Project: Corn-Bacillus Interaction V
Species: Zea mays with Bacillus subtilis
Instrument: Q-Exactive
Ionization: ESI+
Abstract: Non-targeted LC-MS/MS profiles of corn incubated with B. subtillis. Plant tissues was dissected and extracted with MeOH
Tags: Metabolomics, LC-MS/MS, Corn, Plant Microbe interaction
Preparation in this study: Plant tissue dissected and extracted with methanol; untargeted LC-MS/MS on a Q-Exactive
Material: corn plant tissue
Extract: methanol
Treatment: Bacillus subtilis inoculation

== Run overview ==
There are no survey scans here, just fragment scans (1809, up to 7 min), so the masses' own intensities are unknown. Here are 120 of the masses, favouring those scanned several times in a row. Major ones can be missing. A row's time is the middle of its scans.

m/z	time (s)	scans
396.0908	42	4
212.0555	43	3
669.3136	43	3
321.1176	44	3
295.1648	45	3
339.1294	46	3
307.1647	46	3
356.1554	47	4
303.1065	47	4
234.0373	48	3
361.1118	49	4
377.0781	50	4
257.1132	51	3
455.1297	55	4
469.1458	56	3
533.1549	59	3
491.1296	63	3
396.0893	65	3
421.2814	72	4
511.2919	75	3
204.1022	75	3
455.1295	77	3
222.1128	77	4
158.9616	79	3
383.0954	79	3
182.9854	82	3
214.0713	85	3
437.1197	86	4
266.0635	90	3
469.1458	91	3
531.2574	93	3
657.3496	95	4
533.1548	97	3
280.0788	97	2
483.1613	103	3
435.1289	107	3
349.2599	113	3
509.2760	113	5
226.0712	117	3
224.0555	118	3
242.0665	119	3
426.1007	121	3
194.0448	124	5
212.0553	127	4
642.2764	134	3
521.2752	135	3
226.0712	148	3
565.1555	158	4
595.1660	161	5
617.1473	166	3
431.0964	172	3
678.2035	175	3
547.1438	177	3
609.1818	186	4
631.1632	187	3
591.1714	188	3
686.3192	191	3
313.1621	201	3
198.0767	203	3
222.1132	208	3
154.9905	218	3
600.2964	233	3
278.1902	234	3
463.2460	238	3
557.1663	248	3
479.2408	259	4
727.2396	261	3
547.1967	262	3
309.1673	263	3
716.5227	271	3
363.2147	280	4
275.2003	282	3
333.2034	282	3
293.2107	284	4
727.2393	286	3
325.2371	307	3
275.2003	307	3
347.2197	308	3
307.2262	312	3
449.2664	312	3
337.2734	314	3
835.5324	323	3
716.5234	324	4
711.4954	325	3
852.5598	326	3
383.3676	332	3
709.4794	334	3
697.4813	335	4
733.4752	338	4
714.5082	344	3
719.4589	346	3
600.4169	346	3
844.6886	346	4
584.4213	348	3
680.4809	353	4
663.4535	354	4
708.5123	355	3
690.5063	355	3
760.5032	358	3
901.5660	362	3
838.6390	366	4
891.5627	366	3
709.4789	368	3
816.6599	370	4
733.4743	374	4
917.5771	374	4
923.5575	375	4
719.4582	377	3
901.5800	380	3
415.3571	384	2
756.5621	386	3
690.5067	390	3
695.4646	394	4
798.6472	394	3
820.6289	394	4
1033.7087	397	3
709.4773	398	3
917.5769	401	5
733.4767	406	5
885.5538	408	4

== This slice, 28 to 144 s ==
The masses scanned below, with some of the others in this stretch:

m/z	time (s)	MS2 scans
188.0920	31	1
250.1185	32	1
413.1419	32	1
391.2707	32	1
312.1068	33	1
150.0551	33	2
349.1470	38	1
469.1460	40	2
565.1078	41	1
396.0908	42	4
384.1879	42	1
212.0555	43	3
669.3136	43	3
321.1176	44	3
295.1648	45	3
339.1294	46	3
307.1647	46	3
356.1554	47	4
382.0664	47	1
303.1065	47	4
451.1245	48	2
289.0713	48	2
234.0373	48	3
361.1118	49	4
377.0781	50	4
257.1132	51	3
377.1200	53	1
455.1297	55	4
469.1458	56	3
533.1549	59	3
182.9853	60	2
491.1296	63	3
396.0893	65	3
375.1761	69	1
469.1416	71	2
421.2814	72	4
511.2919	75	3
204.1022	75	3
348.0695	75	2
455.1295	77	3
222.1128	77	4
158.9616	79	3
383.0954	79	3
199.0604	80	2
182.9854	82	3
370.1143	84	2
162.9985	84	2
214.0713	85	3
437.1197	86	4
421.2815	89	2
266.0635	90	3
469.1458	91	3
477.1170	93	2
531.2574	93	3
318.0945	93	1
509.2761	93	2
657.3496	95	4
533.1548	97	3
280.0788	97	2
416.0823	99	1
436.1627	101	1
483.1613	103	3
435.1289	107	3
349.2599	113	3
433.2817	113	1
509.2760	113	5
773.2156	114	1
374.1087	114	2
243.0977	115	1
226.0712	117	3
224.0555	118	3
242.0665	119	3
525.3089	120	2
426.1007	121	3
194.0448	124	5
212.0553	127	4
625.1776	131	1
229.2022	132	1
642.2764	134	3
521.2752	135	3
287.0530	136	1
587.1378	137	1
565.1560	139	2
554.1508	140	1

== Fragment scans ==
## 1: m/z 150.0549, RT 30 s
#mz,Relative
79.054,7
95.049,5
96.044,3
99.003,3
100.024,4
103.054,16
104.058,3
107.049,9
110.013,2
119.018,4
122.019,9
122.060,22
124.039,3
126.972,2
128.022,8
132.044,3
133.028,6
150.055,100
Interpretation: Ion formula C8H8NO2+; adduct and structure open. (p = 0.97).
Fragment ions: 150.055 precursor; 133.028 C8H5O2+ (NH3 lost); 132.044 C8H6NO+ (H2O lost); 124.039 C6H6NO2+ (C2H2 lost); 122.060 C7H8NO+ (CO lost); 107.049 C7H7O+ (HNCO lost); 96.044 C5H6NO+ (C3H2O lost); 95.049 C6H7O+ (C2HNO lost); 79.054 C6H7+ (C2HNO2 lost)

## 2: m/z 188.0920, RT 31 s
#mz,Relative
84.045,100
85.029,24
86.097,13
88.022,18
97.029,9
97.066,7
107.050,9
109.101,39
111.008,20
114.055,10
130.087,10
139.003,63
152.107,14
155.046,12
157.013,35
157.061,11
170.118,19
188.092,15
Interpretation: Best ion formula, uncertain: C8H14NO4+.

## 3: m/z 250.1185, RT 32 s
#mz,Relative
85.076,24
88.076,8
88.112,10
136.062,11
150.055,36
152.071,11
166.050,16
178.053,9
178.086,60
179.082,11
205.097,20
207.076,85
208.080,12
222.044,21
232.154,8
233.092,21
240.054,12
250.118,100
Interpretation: Best ion formula, uncertain: C12H16N3O3+. (p = 0.56).
Fragment ions: 250.118 precursor; 233.092 C12H13N2O3+ (NH3 lost); 207.076 C10H11N2O3+ (C2H5N lost); 205.097 C11H13N2O2+ (CH3NO lost); 179.082 C9H11N2O2+ (C3H5NO lost); 178.086 C10H12NO2+ (C2H4N2O lost); 166.050 C8H8NO3+ (C4H8N2 lost); 152.071 C8H10NO2+ (C4H6N2O lost); 150.055 C8H8NO2+ (C4H8N2O lost); 88.076 C4H10NO+ (C8H6N2O2 lost); 85.076 C4H9N2+ (C8H7NO3 lost)

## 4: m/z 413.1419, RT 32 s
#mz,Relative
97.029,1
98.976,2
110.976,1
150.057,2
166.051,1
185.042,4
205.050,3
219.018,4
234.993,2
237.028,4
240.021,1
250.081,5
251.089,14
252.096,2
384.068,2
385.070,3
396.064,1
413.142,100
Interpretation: Ion C17H26NaO10+, likely [M+Na]+ of C17H26O10; structure open. (p = 0.86).
Fragment ions: 413.142 precursor; 251.089 C11H16NaO5+ (C6H10O5 lost); 250.081 C11H15NaO5+•; 205.050 C11H9O4+; 185.042 C6H10NaO5+; 97.029 C5H5O2+

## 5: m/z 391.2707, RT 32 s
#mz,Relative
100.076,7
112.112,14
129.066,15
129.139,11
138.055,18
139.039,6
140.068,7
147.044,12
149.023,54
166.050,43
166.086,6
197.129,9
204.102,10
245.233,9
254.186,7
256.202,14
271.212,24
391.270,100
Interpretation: Best ion formula, uncertain: C21H35N4O3+. (p = 0.56).
Fragment ions: 391.270 precursor; 271.212 C13H27N4O2+ (C8H8O lost); 256.202 C13H26N3O2+ (C8H9NO lost); 254.186 C13H24N3O2+ (C8H11NO lost); 245.233 C12H29N4O+ (C9H6O2 lost); 204.102 C12H14NO2+ (C9H21N3O lost); 197.129 C10H17N2O2+ (C11H18N2O lost); 166.086 C9H12NO2+; 166.050 C8H8NO3+; 149.023 C8H5O3+; 147.044 C9H7O2+; 140.068 C5H8N4O+•; 139.039 C7H7O3+; 138.055 C7H8NO2+; 129.139 C7H17N2+; 129.066 C5H9N2O2+; 112.112 C7H14N+; 100.076 C5H10NO+

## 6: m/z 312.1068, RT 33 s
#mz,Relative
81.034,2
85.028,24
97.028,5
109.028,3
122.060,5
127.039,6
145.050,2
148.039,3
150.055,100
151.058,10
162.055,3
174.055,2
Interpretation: Best ion formula, uncertain: C14H18NO7+. This ion alone may not settle the call. (p = 0.65).
Fragment ions: 150.055 C8H8NO2+ (C6H10O5 lost); 127.039 C6H7O3+ (C8H11NO4 lost); 122.060 C7H8NO+ (C7H10O6 lost); 97.028 C5H5O2+; 85.028 C4H5O2+

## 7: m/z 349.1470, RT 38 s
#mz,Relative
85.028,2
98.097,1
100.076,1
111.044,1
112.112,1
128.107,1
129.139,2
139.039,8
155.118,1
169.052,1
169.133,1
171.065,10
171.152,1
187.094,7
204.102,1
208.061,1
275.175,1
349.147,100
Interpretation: Ion C13H26NaO9+, likely [M+Na]+ of C13H26O9; structure open. (p = 0.93). Likely class: Organooxygen compounds. This ion alone may not settle the call.
Fragment ions: 349.147 precursor; 187.094 C7H16NaO4+ (C6H10O5 lost); 171.065 C8H11O4+; 139.039 C7H7O3+; 111.044 C6H7O2+; 85.028 C4H5O2+

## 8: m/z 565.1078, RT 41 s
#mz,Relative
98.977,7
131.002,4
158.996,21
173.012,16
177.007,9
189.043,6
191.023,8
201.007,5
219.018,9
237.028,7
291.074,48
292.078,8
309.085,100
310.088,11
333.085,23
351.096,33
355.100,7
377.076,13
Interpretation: Candidate ion formulas, none certain: C18H31O16P2+, score 0.20.

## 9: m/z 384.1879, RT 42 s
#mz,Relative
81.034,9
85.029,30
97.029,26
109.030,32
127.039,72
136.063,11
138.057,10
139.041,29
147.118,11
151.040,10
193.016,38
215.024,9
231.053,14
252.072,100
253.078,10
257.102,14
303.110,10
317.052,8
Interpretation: Best ion formula, uncertain: C15H30NO10+. A better scan would help confirm this. (p = 0.62).
Fragment ions: 257.102 C12H17O6+; 252.072 C8H14NO8+ (C7H16O2 lost); 147.118 C11H15+; 127.039 C6H7O3+; 97.029 C5H5O2+; 85.029 C4H5O2+; 81.034 C5H5O+

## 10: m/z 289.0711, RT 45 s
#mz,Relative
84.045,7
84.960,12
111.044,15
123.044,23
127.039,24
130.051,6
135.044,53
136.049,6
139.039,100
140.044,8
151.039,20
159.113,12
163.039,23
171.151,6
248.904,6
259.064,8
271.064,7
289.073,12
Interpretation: Ion C15H13O6+, likely [M+H]+ of C15H12O6; structure open. (p = 0.94).
Possible structures for C15H12O6 [M+H]+ (probability): 2-(2,6-dihydroxyphenyl)-5,7-dihydroxy-4H-chromen-3-one, O=C1Cc2c(O)cc(O)cc2OC1c1c(O)cccc1O, p=10%; 2-(3,4-dihydroxyphenyl)-4H-chromene-3,5,7-triol, OC1=C(c2ccc(O)c(O)c2)Oc2cc(O)cc(O)c2C1, p=5%; Oc1ccc2c(c1)OC1c3c(O)cc(O)cc3OC2C1O, p=5%; not listed, p=80%
Fragment ions: 289.073 precursor; 163.039 C9H7O3+ (C6H6O3 lost); 151.039 C8H7O3+ (C7H6O3 lost); 139.039 C7H7O3+ (C8H6O3 lost); 135.044 C8H7O2+ (C7H6O4 lost); 127.039 C6H7O3+ (C9H6O3 lost); 123.044 C7H7O2+ (C8H6O4 lost); 111.044 C6H7O2+ (C9H6O4 lost)

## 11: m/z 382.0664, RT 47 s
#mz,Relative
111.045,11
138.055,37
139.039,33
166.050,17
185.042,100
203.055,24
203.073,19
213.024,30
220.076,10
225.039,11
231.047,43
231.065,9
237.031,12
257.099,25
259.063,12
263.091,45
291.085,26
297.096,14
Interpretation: Level 4: C16H14F2N3O4S+.
Fragment ions: 291.085 C14H14FN3OS+•; 263.091 C12H13N3O4+•; 237.031 C10H6FN2O4+ (C6H8FNS lost); 138.055 C7H8NO2+; 111.045 C3H8FO3+

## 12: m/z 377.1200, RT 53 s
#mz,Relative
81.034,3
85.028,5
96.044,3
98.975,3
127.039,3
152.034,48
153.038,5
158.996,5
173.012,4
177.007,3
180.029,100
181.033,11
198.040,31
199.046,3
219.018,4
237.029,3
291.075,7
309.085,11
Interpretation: Ion C14H21N2O10+, likely [M+NH4]+ of C14H17NO10; structure open. (p = 0.89).
Possible structures for C14H17NO10 [M+NH4]+ (probability): TRIBOA-glucoside, O=C1C(OC2OC(CO)C(O)C(O)C2O)Oc2cc(O)ccc2N1O, p=38%; Triglochinin, N#CC(OC1OC(CO)C(O)C(O)C1O)=C(C=CC(=O)O)CC(=O)O, p=3%; not listed, p=59%
Fragment ions: 198.040 C8H8NO5+ (C6H13NO5 lost); 180.029 C8H6NO4+ (C6H15NO6 lost); 152.034 C7H6NO3+; 85.028 C4H5O2+

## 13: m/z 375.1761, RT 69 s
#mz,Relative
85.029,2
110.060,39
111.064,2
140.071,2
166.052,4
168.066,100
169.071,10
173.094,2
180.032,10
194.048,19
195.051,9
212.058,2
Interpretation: Candidate ion formulas, none certain: C16H27N2O8+, score 0.41.

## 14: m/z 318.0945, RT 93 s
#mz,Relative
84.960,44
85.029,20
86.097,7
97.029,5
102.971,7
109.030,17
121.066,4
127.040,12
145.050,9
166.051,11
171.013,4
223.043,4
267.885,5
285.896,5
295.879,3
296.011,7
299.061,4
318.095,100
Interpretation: By mass alone: 97.029 C5H5O2+, 86.097 C5H12N+.

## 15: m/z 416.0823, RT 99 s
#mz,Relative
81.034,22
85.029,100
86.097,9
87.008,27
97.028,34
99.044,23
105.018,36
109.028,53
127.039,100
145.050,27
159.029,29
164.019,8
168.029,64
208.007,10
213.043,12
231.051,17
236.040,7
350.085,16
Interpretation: Best ion formula, uncertain: C16H18NO12+. (p = 0.81).
Fragment ions: 236.040 C7H10NO8+ (C9H8O4 lost); 231.051 C9H11O7+ (C7H7NO5 lost); 213.043 C12H7NO3+•; 168.029 C7H6NO4+; 164.019 C4H6NO6+; 159.029 C6H7O5+; 145.050 C6H9O4+; 127.039 C6H7O3+; 109.028 C6H5O2+; 105.018 C3H5O4+; 99.044 C5H7O2+; 97.028 C5H5O2+; 87.008 C3H3O3+; 86.097 C5H12N+; 85.029 C4H5O2+; 81.034 C5H5O+

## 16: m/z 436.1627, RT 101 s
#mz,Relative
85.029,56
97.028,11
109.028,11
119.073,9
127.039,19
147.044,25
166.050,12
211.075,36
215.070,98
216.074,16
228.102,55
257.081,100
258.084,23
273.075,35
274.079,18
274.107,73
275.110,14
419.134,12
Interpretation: Ion C21H26NO9+, likely [M+H]+ of C21H25NO9; structure open. (p = 0.94).
Possible structures for C21H25NO9 [M+H]+ (probability): NC(Cc1ccc(Oc2ccc(OC3OC(CO)C(O)C(O)C3O)cc2)cc1)C(=O)O (in silico), p=15%; not listed, p=85%
Fragment ions: 419.134 C21H23O9+ (NH3 lost); 274.107 C15H16NO4+ (C6H10O5 lost); 273.075 C15H13O5+ (C6H13NO4 lost); 257.081 C15H13O4+ (C6H13NO5 lost); 228.102 C14H14NO2+; 215.070 C13H11O3+; 211.075 C14H11O2+; 166.050 C8H8NO3+; 147.044 C9H7O2+; 127.039 C6H7O3+; 109.028 C6H5O2+; 97.028 C5H5O2+; 85.029 C4H5O2+

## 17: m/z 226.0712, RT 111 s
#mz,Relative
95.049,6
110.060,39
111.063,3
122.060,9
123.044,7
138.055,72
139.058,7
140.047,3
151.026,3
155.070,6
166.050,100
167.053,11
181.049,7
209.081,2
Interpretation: [M+H]+ of C10H11NO5. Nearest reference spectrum HDMBOA, COc1ccc2c(c1)OC(O)C(=O)N2OC; the fit is partial, so an isomer is as likely.
Fragment ions: 166.050 C8H8NO3+ (C2H4O2 lost); 155.070 C8H11O3+ (C2HNO2 lost); 138.055 C7H8NO2+ (C3H4O3 lost); 122.060 C7H8NO+ (C3H4O4 lost); 110.060 C6H8NO+ (C4H4O4 lost)

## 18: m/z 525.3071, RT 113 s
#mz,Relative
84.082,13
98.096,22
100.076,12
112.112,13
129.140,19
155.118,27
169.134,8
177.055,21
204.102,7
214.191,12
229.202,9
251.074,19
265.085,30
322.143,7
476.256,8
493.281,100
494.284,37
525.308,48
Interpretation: Ion C29H41N4O5+, likely [M+H]+ of C29H40N4O5; structure open. (p = 0.94).
Fragment ions: 525.308 precursor; 493.281 C28H37N4O4+ (CH4O lost); 476.256 C28H34N3O4+; 322.143 C20H20NO3+; 265.085 C17H13O3+; 229.202 C11H25N4O+; 214.191 C11H24N3O+; 204.102 C12H14NO2+; 177.055 C10H9O3+; 169.134 C9H17N2O+; 155.118 C8H15N2O+; 112.112 C7H14N+; 100.076 C5H10NO+; 98.096 C6H12N+; 84.082 C5H10N+

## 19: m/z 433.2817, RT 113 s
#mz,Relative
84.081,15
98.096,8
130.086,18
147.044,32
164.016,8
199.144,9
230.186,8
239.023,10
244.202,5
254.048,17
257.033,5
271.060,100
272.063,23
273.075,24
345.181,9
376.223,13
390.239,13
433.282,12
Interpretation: By mass alone: 98.096 C6H12N+, 84.081 C5H10N+.

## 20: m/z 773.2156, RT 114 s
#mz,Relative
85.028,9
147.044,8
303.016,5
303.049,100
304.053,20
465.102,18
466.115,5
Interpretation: Ion C33H41O21+, likely [M+H]+ of C33H40O21; structure open. (p = 0.97). Likely class: Flavonoids.
Possible structures for C33H40O21 [M+H]+ (probability): CC1OC(OC2C(Oc3c(-c4ccc(O)c(O)c4)oc4cc(OC5OC(CO)C(O)C(O)C5O)cc(O)c4c3=O)OC(CO)C(O)C2O)C(O)C(O)C1O, p=8%; CC1OC(OCC2OC(Oc3c(-c4ccc(O)cc4)oc4cc(O)c(OC5OC(CO)C(O)C(O)C5O)c(O)c4c3=O)C(O)C(O)C2O)C(O)C(O)C1O, p=4%; CC1OC(OCC2OC(Oc3cc(O)c4c(=O)c(OC5OC(CO)C(O)C(O)C5O)c(-c5ccc(O)c(O)c5)oc4c3)C(O)C(O)C2O)C(O)C(O)C1O, p=3%; not listed, p=85%
Fragment ions: 465.102 C21H21O12+; 303.049 C15H11O7+; 147.044 C9H7O2+; 85.028 C4H5O2+

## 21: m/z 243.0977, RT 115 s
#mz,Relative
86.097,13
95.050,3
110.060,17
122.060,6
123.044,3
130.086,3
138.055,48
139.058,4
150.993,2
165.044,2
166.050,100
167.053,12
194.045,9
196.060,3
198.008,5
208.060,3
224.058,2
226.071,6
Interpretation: Appears at about the same time as scan 17, and the two masses fit one molecule, C10H11NO5, as [M+H]+ there and [M+NH4]+ here. That would make the ion C10H15N2O5+.
Possible structures for C10H11NO5 [M+NH4]+ (probability): HDMBOA, COc1ccc2c(c1)OC(O)C(=O)N2OC, p=19%; COC(=O)C(=O)Nc1cc(OC)ccc1O (in silico), p=3%; not listed, p=78%
Fragment ions: 226.071 C10H12NO5+ (NH3 lost); 194.045 C9H8NO4+; 166.050 C8H8NO3+ (C2H7NO2 lost); 138.055 C7H8NO2+ (C3H7NO3 lost); 122.060 C7H8NO+ (C3H7NO4 lost); 110.060 C6H8NO+ (C4H7NO4 lost); 86.097 C5H12N+ (C5H3NO5 lost)

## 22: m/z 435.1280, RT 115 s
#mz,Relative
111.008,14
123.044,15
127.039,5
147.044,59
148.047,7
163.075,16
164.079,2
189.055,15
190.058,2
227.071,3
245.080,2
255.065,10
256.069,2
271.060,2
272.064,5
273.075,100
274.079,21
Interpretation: Ion C21H23O10+, likely [M+H]+ of C21H22O10; structure open. (p = 0.86).
Fragment ions: 273.075 C15H13O5+ (C6H10O5 lost); 255.065 C15H11O4+ (C6H12O6 lost); 189.055 C11H9O3+; 163.075 C10H11O2+; 147.044 C9H7O2+; 127.039 C6H7O3+; 123.044 C7H7O2+; 111.008 C5H3O3+

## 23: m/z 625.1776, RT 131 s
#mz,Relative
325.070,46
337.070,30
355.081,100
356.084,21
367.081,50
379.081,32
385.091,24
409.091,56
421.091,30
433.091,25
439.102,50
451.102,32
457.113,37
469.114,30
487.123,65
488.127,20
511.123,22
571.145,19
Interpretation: Ion formula C28H33O16+; adduct and structure open. (p = 1.00).
Fragment ions: 571.145 C28H27O13+ (3 H2O lost); 511.123 C26H23O11+; 487.123 C24H23O11+ (C4H10O5 lost); 457.113 C23H21O10+ (C5H12O6 lost); 385.091 C20H17O8+; 367.081 C20H15O7+; 355.081 C19H15O7+; 337.070 C19H13O6+; 325.070 C18H13O6+

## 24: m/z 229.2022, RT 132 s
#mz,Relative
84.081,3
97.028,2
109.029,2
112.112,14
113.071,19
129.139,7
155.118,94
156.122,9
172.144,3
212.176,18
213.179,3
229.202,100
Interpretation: Ion formula C11H25N4O+; adduct and structure open. (p = 0.99).
Fragment ions: 229.202 precursor; 212.176 C11H22N3O+ (NH3 lost); 155.118 C8H15N2O+ (C3H10N2 lost); 129.139 C7H17N2+ (C4H8N2O lost); 113.071 C5H9N2O+ (C6H16N2 lost); 112.112 C7H14N+ (C4H11N3O lost)

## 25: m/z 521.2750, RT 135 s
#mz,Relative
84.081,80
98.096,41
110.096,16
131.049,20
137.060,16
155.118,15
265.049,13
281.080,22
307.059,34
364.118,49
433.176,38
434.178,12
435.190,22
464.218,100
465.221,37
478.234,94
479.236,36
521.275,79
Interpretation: Ion C29H37N4O5+, likely [M+H]+ of C29H36N4O5; structure open. (p = 0.91).
Fragment ions: 521.275 precursor; 478.234 C27H32N3O5+ (C2H5N lost); 464.218 C26H30N3O5+ (C3H7N lost); 435.190 C25H27N2O5+ (C4H10N2 lost); 433.176 C25H25N2O5+ (C4H12N2 lost); 364.118 C21H18NO5+ (C8H19N3 lost); 307.059 C18H11O5+; 281.080 C17H13O4+; 265.049 C16H9O4+; 155.118 C8H15N2O+; 137.060 C8H9O2+; 131.049 C9H7O+; 110.096 C7H12N+; 98.096 C6H12N+; 84.081 C5H10N+

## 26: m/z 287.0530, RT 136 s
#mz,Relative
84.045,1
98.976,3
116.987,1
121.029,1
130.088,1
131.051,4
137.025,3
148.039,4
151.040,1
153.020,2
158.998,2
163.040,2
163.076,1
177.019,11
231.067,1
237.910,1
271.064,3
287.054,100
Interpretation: No annotation.

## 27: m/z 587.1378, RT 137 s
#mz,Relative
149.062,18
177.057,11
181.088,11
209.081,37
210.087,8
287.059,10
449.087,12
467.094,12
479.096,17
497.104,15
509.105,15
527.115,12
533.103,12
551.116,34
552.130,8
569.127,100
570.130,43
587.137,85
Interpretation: Ion formula C26H28NaO14+; adduct and structure open. (p = 0.99).
Fragment ions: 587.137 precursor; 569.127 C26H26NaO13+ (H2O lost); 527.115 C24H24NaO12+ (C2H4O2 lost); 497.104 C23H22NaO11+ (C3H6O3 lost); 467.094 C22H20NaO10+ (C4H8O4 lost); 209.081 C11H13O4+

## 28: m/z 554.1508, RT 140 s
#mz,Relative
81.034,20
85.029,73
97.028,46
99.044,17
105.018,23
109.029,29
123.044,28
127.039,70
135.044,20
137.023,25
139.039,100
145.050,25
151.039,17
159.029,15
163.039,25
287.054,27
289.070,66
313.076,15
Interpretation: Ion C24H28NO14+, likely [M+NH4]+ of C24H24O14; structure open. (p = 0.98).
Possible structures for C24H24O14 [M+NH4]+ (probability): O=C(O)CC(=O)OCC1OC(OC2=C(c3ccc(O)c(O)c3)Oc3cc(O)cc(O)c3C2)C(O)C(O)C1O (in silico), p=6%; O=C(O)CC(=O)OC1C(O)C(CO)OC(OC2=Cc3c(O)cc(O)cc3OC2c2ccc(O)c(O)c2)C1O, p=5%; not listed, p=89%
Fragment ions: 313.076 C10H17O11+; 289.070 C15H13O6+; 287.054 C15H11O6+; 163.039 C9H7O3+; 159.029 C6H7O5+; 151.039 C8H7O3+; 145.050 C6H9O4+; 139.039 C7H7O3+; 137.023 C7H5O3+; 135.044 C8H7O2+; 127.039 C6H7O3+; 123.044 C7H7O2+; 109.029 C6H5O2+; 105.018 C3H5O4+; 99.044 C5H7O2+; 97.028 C5H5O2+; 85.029 C4H5O2+; 81.034 C5H5O+

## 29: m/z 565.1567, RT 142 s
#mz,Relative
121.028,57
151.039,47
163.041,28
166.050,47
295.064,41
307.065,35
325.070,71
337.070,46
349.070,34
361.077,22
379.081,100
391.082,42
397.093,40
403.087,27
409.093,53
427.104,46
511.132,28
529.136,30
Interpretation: Level 3: C26H28O14 | [M+H]+ | Isoschaftoside or isomer | O=c1cc(-c2ccc(O)cc2)oc2c(C3OC(CO)C(O)C(O)C3O)c(O)c(C3OCC(O)C(O)C3O)c(O)c12 The isomer Schaftoside (O=c1cc(-c2ccc(O)cc2)oc2c(C3OCC(O)C(O)C3O)c(O)c(C3OC(CO)C(O)C(O)C3O)c(O)c12) fits about as well.
Fragment ions: 529.136 C26H25O12+ (2 H2O lost); 427.104 C22H19O9+ (C4H10O5 lost); 403.087 C16H19O12+ (C10H10O2 lost); 397.093 C21H17O8+ (C5H12O6 lost); 337.070 C19H13O6+; 325.070 C18H13O6+; 307.065 C11H15O10+; 295.064 C10H15O10+

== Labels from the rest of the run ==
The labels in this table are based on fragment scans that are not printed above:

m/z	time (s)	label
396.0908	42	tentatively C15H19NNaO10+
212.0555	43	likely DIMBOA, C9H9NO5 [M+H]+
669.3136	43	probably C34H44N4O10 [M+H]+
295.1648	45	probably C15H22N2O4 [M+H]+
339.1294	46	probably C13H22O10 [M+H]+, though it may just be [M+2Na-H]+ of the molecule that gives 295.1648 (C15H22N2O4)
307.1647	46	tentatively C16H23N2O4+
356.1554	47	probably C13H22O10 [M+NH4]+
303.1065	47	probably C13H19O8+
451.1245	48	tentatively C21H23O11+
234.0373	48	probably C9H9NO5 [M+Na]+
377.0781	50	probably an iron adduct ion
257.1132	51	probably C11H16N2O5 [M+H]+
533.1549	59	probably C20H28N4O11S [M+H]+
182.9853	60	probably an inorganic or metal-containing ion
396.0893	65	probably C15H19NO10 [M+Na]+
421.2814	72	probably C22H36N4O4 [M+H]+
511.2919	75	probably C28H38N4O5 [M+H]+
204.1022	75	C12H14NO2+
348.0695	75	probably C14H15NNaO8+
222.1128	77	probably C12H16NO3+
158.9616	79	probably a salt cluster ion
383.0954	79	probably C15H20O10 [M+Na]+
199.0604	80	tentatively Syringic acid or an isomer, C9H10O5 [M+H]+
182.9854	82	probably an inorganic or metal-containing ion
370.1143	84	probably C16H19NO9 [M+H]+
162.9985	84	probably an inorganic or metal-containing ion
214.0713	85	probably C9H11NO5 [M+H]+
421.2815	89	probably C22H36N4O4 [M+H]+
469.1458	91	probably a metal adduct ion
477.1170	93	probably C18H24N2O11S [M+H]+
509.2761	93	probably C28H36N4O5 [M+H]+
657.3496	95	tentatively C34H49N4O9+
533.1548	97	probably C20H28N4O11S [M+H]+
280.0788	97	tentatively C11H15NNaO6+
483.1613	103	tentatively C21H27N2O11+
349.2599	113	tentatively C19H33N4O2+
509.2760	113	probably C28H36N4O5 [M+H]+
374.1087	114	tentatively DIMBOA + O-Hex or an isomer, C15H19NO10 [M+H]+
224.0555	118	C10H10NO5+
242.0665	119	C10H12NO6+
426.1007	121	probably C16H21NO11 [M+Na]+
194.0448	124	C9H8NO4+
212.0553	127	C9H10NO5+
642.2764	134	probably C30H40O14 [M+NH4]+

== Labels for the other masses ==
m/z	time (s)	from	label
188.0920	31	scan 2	tentatively C8H14NO4+
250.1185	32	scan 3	tentatively C12H16N3O3+
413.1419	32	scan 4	probably C17H26O10 [M+Na]+
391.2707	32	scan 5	tentatively C21H35N4O3+
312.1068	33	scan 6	tentatively C14H18NO7+
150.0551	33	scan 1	C8H8NO2+
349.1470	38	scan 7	probably C13H26O9 [M+Na]+
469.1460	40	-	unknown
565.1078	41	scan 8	unknown
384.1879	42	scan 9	tentatively C15H30NO10+
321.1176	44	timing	probably [M+H-H2O]+ of the molecule that gives 356.1554 (C13H22O10)
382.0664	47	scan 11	C16H14F2N3O4S+
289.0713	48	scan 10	probably C15H12O6 [M+H]+
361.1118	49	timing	probably [M+Na]+ of the molecule that gives 356.1554 (C13H22O10)
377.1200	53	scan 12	probably C14H17NO10 [M+NH4]+
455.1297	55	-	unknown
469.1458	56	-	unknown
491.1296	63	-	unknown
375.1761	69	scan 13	unknown
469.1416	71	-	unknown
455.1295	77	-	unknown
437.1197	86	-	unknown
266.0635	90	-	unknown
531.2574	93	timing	probably [M+Na]+ of the molecule that gives 509.2761 (C28H36N4O5)
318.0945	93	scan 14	unknown
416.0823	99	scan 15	tentatively C16H18NO12+
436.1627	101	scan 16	probably C21H25NO9 [M+H]+
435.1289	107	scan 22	probably C21H22O10 [M+H]+
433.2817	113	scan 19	unknown
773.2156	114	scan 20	probably C33H40O21 [M+H]+
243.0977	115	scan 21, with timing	probably [M+NH4]+ of the molecule that gives 226.0712 (tentatively HDMBOA or an isomer)
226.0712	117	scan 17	tentatively HDMBOA or an isomer, C10H11NO5 [M+H]+
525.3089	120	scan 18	probably C29H40N4O5 [M+H]+
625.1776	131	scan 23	C28H33O16+
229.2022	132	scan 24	C11H25N4O+
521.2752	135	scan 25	probably C29H36N4O5 [M+H]+
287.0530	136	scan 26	unknown
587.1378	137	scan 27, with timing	probably [M+Na]+ of the molecule that gives 565.1560 (tentatively Isoschaftoside or an isomer)
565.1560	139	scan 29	tentatively Isoschaftoside or an isomer, C26H28O14 [M+H]+
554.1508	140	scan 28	probably C24H24O14 [M+NH4]+

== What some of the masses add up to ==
- At 47 s, 3 masses probably come from one molecule, C13H22O10: 356.1554 [M+NH4]+, 361.1118 [M+Na]+ and 321.1176 [M+H-H2O]+.
- At 93 s, 2 masses probably come from one molecule, C28H36N4O5: 509.2761 [M+H]+ and 531.2574 [M+Na]+.
- At 117 s, 2 masses probably come from one molecule, tentatively HDMBOA or an isomer (C10H11NO5): 226.0712 [M+H]+ and 243.0977 [M+NH4]+.
- At 139 s, 2 masses probably come from one molecule, tentatively Isoschaftoside or an isomer (C26H28O14): 565.1560 [M+H]+ and 587.1378 [M+Na]+.